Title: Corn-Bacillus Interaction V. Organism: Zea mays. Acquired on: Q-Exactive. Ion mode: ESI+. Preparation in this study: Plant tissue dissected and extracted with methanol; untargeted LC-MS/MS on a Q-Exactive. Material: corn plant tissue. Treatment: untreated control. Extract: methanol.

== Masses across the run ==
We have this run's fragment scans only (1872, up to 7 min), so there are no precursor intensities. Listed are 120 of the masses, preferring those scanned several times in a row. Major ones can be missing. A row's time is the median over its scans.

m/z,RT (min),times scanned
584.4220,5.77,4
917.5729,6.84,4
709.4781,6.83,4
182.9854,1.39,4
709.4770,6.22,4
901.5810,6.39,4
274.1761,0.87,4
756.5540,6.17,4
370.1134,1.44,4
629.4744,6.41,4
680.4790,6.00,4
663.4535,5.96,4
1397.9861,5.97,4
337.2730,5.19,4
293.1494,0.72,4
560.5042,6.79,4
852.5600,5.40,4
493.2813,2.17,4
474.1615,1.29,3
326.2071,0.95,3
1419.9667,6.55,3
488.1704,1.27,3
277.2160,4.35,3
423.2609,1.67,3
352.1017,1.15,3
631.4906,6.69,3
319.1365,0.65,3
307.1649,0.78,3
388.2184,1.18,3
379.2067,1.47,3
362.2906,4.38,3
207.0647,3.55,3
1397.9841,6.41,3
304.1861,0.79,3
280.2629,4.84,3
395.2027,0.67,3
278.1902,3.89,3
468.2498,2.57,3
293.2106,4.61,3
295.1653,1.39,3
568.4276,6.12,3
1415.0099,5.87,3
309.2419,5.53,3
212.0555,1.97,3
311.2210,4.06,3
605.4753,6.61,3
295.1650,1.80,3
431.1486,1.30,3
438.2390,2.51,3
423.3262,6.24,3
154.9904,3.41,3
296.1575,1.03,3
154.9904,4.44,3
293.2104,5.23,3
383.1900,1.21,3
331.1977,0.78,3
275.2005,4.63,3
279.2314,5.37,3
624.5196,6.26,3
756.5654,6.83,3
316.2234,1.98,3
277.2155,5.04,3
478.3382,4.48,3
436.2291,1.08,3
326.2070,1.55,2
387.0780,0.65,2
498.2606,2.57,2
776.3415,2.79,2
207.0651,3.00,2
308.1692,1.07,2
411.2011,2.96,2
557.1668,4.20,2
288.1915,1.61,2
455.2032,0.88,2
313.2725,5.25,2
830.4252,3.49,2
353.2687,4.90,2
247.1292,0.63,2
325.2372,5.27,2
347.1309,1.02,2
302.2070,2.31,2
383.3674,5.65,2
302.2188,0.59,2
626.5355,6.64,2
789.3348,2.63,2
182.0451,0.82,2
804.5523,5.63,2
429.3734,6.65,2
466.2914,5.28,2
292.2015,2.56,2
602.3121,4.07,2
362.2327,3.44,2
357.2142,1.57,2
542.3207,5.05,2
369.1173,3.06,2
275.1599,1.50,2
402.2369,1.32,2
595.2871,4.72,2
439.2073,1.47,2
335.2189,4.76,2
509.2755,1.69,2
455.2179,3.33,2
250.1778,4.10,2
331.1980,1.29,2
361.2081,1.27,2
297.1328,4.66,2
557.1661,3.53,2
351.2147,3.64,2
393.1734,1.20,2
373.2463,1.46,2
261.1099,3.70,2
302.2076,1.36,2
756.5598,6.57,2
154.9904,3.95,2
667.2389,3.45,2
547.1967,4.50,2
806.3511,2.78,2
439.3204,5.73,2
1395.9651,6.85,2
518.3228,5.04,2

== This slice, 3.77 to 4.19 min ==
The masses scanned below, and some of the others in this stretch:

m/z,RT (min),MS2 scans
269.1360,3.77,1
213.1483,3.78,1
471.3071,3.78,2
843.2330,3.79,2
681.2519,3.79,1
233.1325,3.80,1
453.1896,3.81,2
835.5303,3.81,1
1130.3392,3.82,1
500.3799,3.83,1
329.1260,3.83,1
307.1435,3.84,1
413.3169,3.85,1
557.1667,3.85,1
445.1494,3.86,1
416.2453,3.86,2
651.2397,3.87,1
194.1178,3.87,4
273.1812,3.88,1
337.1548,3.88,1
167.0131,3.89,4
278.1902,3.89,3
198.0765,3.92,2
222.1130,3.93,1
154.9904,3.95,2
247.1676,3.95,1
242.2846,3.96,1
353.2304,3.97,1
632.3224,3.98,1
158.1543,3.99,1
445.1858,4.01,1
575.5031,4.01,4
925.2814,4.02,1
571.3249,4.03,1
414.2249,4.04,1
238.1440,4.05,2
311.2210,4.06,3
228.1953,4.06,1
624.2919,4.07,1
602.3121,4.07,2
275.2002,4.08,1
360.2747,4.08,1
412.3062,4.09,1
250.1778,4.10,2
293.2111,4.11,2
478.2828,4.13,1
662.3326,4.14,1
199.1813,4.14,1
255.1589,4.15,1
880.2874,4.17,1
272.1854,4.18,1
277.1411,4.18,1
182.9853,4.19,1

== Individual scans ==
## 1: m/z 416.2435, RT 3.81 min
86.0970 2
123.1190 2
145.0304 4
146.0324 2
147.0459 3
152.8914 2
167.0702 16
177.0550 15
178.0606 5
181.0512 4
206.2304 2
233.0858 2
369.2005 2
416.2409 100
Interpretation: Tentative composition C24H34NO5+.
Structure candidates for C24H33NO5 [M+H]+, most likely first:
13% COc1cc(C=CC(=O)OCC(=O)N(C2CCCCC2)C2CCCCC2)ccc1O
87% other
Annotated peaks:
86.0970: C5H12N+
167.0702: C9H11O3+
177.0550: C10H9O3+
181.0512: C12H7NO+•
416.2409: C24H34NO5+ precursor

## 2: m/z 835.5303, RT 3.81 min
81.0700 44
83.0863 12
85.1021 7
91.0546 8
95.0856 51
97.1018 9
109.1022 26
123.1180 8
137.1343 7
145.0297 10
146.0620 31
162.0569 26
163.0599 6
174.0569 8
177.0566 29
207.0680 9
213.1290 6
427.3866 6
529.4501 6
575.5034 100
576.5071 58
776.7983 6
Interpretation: C43H80O13P+; most likely C43H79O13P as [M+H]+. No structure assigned. Likely class: Glycerophospholipids.
Annotated peaks:
81.0700: C6H9+
83.0863: C6H11+
85.1021: C6H13+
91.0546: C7H7+
95.0856: C7H11+
97.1018: C7H13+
109.1022: C8H13+
123.1180: C9H15+
575.5034: C37H67O4+

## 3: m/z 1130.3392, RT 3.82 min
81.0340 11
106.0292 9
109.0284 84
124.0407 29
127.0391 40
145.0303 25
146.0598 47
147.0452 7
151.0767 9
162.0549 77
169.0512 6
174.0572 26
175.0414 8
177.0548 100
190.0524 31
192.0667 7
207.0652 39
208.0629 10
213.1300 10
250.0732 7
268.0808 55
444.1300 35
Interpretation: Small ions: 81.0340 C5H5O+.

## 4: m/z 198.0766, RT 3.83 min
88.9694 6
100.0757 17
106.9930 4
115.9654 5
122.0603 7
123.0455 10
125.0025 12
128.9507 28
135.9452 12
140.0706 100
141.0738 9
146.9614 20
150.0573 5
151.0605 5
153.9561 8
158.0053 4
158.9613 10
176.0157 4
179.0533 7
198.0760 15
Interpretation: Tentative composition C9H12NO4+. The call may need more than this one scan.
Structure candidates for C9H11NO4 [M+H]+, most likely first:
11% 2-hydroxy-N-(2-hydroxy-4-methoxyphenyl)acetamide, COc1ccc(NC(=O)CO)c(O)c1
89% other
Annotated peaks:
100.0757: C5H10NO+ loss of C4H2O3
122.0603: C7H8NO+ loss of C2H4O3
140.0706: C7H10NO2+ loss of C2H2O2
198.0760: C9H12NO4+ precursor

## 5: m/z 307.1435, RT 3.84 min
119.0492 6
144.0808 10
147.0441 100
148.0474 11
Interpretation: Tentatively O=C(C=Cc1ccc(O)cc1)NCCc1c[nH]c2ccccc12 (C19H18N2O2, [M+H]+). Likely class: Indoles and derivatives.
Structure candidates for C19H18N2O2 [M+H]+, most likely first:
57% O=C(C=Cc1ccc(O)cc1)NCCc1c[nH]c2ccccc12
3% O=C(C=Cc1ccc(O)cc1)NCCc1cc2ccccc2[nH]1
40% other
Annotated peaks:
119.0492: C8H7O+
144.0808: C10H10N+
147.0441: C9H7O2+

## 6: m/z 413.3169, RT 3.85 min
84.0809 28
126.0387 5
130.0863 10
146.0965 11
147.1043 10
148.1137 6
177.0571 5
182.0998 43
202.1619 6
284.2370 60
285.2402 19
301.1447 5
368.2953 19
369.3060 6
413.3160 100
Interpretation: Losses from the precursor: CH3NO to 368.2953. Small ions: 146.0965 C10H12N+, 84.0809 C5H10N+.

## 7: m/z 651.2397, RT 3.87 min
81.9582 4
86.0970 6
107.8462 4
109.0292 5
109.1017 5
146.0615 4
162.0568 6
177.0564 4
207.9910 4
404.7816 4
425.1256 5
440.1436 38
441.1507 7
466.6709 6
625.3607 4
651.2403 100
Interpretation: Small ions: 109.1017 C8H13+, 109.0292 C6H5O2+, 86.0970 C5H12N+.

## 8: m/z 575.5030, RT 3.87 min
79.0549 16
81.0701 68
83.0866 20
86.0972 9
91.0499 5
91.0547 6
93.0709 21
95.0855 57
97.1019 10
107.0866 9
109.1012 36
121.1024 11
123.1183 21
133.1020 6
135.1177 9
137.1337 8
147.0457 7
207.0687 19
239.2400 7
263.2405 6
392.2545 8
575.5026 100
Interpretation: Small ions: 135.1177 C10H15+, 133.1020 C10H13+, 109.1012 C8H13+, 107.0866 C8H11+, 97.1019 C7H13+, 95.0855 C7H11+, 93.0709 C7H9+, 91.0547 C7H7+, 86.0972 C5H12N+, 83.0866 C6H11+, 81.0701 C6H9+, 79.0549 C6H7+.

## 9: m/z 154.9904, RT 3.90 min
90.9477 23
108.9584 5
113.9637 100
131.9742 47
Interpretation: Likely inorganic or metal-containing ion.

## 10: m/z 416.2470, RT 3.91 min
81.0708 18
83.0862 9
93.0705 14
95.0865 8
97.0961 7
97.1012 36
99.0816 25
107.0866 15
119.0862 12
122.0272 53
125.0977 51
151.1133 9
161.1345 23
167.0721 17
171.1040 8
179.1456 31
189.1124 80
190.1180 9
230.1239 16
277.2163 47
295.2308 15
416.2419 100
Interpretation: Small ions: 119.0862 C9H11+, 107.0866 C8H11+, 99.0816 C6H11O+, 97.1012 C7H13+, 95.0865 C7H11+, 93.0705 C7H9+, 83.0862 C6H11+, 81.0708 C6H9+.

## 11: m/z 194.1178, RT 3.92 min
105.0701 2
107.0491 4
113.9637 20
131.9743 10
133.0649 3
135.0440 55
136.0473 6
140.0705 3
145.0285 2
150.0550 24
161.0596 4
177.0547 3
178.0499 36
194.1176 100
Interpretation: C11H16NO2+; most likely C11H15NO2 as [M+H]+. No structure assigned.
Annotated peaks:
105.0701: C8H9+ loss of C3H7NO2
107.0491: C7H7O+ loss of C4H9NO
133.0649: C9H9O+ loss of C2H7NO
135.0440: C8H7O2+ loss of C3H9N
140.0705: C7H10NO2+ loss of C4H6
150.0550: C8H8NO2+ loss of C3H8
194.1176: C11H16NO2+ precursor

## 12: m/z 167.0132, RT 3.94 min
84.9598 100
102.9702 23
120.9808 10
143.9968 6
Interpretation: Likely inorganic or metal-containing ion.

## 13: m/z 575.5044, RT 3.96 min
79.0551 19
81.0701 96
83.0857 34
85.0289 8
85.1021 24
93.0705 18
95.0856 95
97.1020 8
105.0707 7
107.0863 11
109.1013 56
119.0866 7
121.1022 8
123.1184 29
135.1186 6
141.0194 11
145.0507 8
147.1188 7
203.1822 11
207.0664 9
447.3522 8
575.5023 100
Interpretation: C37H67O4+; most likely C37H68O5 as [M+H-H2O]+. No structure assigned. Likely class: Glycerolipids. This scan alone may not settle the call.
Annotated peaks:
79.0551: C6H7+
81.0701: C6H9+
83.0857: C6H11+
85.0289: C4H5O2+
85.1021: C6H13+
93.0705: C7H9+
95.0856: C7H11+
97.1020: C7H13+
105.0707: C8H9+
107.0863: C8H11+
109.1013: C8H13+
119.0866: C9H11+
121.1022: C9H13+
145.0507: C6H9O4+
575.5023: C37H67O4+ precursor

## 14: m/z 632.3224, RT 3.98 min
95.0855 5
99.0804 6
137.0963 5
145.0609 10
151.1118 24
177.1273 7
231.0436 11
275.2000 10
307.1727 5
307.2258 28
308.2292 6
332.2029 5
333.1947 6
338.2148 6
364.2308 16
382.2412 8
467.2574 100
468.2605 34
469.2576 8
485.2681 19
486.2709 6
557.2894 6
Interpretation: Tentative composition C29H50N3O10S+. This scan alone may not settle the call.
Annotated peaks:
95.0855: C7H11+
99.0804: C6H11O+
137.0963: C9H13O+
145.0609: C5H9N2O3+
151.1118: C10H15O+
177.1273: C12H17O+
275.2000: C18H27O2+
307.1727: C18H27O2S+
307.2258: C19H31O3+
333.1947: C22H25N2O+
338.2148: C19H32NO2S+
557.2894: C27H45N2O8S+ loss of C2H5NO2

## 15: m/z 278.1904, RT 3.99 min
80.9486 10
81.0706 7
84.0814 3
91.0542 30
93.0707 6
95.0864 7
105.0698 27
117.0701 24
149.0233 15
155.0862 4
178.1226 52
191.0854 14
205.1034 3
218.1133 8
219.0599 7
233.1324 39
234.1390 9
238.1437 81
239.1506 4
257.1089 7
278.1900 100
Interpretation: The ion is C20H24N+.

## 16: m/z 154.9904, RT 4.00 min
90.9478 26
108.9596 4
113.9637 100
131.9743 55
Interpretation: Likely inorganic or metal-containing ion.

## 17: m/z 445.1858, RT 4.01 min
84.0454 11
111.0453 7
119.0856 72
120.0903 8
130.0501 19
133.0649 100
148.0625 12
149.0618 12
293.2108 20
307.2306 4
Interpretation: Tentative composition C24H29O8+. This scan alone may not settle the call.
Annotated peaks:
119.0856: C9H11+
133.0649: C9H9O+

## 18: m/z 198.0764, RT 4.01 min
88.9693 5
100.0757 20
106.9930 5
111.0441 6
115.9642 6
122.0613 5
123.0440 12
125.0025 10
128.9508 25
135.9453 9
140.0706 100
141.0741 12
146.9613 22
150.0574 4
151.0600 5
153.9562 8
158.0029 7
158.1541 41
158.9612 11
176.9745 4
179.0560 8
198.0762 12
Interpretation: Tentative composition C9H12NO4+.
Annotated peaks:
100.0757: C5H10NO+ loss of C4H2O3
111.0441: C6H7O2+ loss of C3H5NO2
123.0440: C7H7O2+ loss of C2H5NO2
140.0706: C7H10NO2+ loss of C2H2O2
198.0762: C9H12NO4+ precursor

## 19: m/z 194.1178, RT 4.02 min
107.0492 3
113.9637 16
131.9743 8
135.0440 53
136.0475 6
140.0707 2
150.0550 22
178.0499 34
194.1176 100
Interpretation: C11H16NO2+; most likely C11H15NO2 as [M+H]+. No structure assigned.
Annotated peaks:
107.0492: C7H7O+ loss of C4H9NO
135.0440: C8H7O2+ loss of C3H9N
140.0707: C7H10NO2+ loss of C4H6
150.0550: C8H8NO2+ loss of C3H8
194.1176: C11H16NO2+ precursor

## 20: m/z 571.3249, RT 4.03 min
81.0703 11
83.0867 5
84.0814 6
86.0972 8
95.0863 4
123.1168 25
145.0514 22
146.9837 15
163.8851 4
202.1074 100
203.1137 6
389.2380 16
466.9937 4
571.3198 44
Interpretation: Small ions: 123.1168 C9H15+, 86.0972 C5H12N+, 84.0814 C5H10N+, 81.0703 C6H9+.

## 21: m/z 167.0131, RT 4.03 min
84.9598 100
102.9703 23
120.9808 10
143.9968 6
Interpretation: Likely inorganic or metal-containing ion.

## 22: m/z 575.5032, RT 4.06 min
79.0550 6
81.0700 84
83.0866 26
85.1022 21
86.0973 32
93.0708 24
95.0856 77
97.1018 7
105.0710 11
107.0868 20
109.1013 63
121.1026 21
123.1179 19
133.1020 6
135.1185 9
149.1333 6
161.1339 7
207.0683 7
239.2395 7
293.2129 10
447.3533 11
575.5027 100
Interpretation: Small ions: 149.1333 C11H17+, 133.1020 C10H13+, 123.1179 C9H15+, 109.1013 C8H13+, 105.0710 C8H9+, 97.1018 C7H13+, 95.0856 C7H11+, 93.0708 C7H9+, 86.0973 C5H12N+, 85.1022 C6H13+, 83.0866 C6H11+, 81.0700 C6H9+, 79.0550 C6H7+.

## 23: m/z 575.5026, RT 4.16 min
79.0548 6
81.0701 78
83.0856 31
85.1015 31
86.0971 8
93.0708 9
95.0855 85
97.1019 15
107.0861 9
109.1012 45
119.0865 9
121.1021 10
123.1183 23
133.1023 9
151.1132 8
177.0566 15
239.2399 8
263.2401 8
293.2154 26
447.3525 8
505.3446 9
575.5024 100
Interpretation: Tentative composition C37H67O4+. The call may need more than this one scan.
Annotated peaks:
79.0548: C6H7+
81.0701: C6H9+
83.0856: C6H11+
85.1015: C6H13+
93.0708: C7H9+
95.0855: C7H11+
97.1019: C7H13+
107.0861: C8H11+
109.1012: C8H13+
119.0865: C9H11+
121.1021: C9H13+
133.1023: C10H13+
575.5024: C37H67O4+ precursor

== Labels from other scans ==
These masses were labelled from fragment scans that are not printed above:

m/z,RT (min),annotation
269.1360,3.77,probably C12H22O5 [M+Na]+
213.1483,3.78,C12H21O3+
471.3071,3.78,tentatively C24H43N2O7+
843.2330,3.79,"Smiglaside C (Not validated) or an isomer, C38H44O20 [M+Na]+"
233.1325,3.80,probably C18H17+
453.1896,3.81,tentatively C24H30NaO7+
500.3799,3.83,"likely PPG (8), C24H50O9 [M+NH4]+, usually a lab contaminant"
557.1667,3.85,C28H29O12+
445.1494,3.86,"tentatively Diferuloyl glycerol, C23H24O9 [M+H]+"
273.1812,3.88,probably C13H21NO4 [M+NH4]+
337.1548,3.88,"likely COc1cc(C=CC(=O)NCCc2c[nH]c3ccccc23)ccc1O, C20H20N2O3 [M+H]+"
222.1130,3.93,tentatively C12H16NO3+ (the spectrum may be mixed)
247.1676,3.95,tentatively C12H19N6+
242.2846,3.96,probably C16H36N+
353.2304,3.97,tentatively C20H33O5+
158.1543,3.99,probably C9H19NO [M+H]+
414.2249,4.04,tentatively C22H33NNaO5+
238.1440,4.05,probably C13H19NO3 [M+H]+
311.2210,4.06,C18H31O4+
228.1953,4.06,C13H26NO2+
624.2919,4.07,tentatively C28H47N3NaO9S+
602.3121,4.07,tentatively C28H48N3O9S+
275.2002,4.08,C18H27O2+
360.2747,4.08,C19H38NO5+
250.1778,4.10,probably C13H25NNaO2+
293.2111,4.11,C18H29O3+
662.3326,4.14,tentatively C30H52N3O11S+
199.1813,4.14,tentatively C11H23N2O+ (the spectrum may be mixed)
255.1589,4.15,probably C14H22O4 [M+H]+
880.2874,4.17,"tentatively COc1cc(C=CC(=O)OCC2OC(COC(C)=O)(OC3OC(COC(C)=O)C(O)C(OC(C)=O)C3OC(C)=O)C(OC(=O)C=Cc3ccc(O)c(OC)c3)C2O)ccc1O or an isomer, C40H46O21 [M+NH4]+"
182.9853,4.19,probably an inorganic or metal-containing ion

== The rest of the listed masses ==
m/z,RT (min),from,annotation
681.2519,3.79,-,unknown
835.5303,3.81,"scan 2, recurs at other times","probably C43H79O13P [M+H]+ (perhaps background, or a peak's tail)"
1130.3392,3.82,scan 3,unknown
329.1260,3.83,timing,probably [M+Na]+ of the molecule that gives 307.1435 (tentatively O=C(C=Cc1ccc(O)cc1)NCCc1c[nH]c2ccccc12)
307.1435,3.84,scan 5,"tentatively O=C(C=Cc1ccc(O)cc1)NCCc1c[nH]c2ccccc12, C19H18N2O2 [M+H]+"
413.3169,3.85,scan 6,unknown
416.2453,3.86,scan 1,tentatively C24H34NO5+
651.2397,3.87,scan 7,unknown
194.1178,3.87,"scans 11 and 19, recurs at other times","probably C11H15NO2 [M+H]+ (perhaps background, or a peak's tail)"
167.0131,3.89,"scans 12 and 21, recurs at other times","probably an inorganic or metal-containing ion (perhaps background, or a peak's tail)"
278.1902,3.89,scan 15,probably C20H24N+
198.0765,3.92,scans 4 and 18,tentatively C9H12NO4+
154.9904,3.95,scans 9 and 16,probably an inorganic or metal-containing ion
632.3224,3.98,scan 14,tentatively C29H50N3O10S+
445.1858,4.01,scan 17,tentatively C24H29O8+
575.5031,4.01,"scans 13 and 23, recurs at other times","probably C37H68O5 [M+H-H2O]+ (perhaps background, or a peak's tail)"
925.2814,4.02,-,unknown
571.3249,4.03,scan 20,unknown
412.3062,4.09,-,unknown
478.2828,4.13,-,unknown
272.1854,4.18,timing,probably [M+NH4]+ of the molecule that gives 255.1589 (C14H22O4)
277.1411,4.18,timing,probably [M+Na]+ of the molecule that gives 255.1589 (C14H22O4)

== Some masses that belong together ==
- At 3.84 min, 2 masses probably come from one molecule, tentatively O=C(C=Cc1ccc(O)cc1)NCCc1c[nH]c2ccccc12 (C19H18N2O2): 307.1435 [M+H]+ and 329.1260 [M+Na]+.
- At 4.15 min, 3 masses probably come from one molecule, C14H22O4: 255.1589 [M+H]+, 277.1411 [M+Na]+ and 272.1854 [M+NH4]+.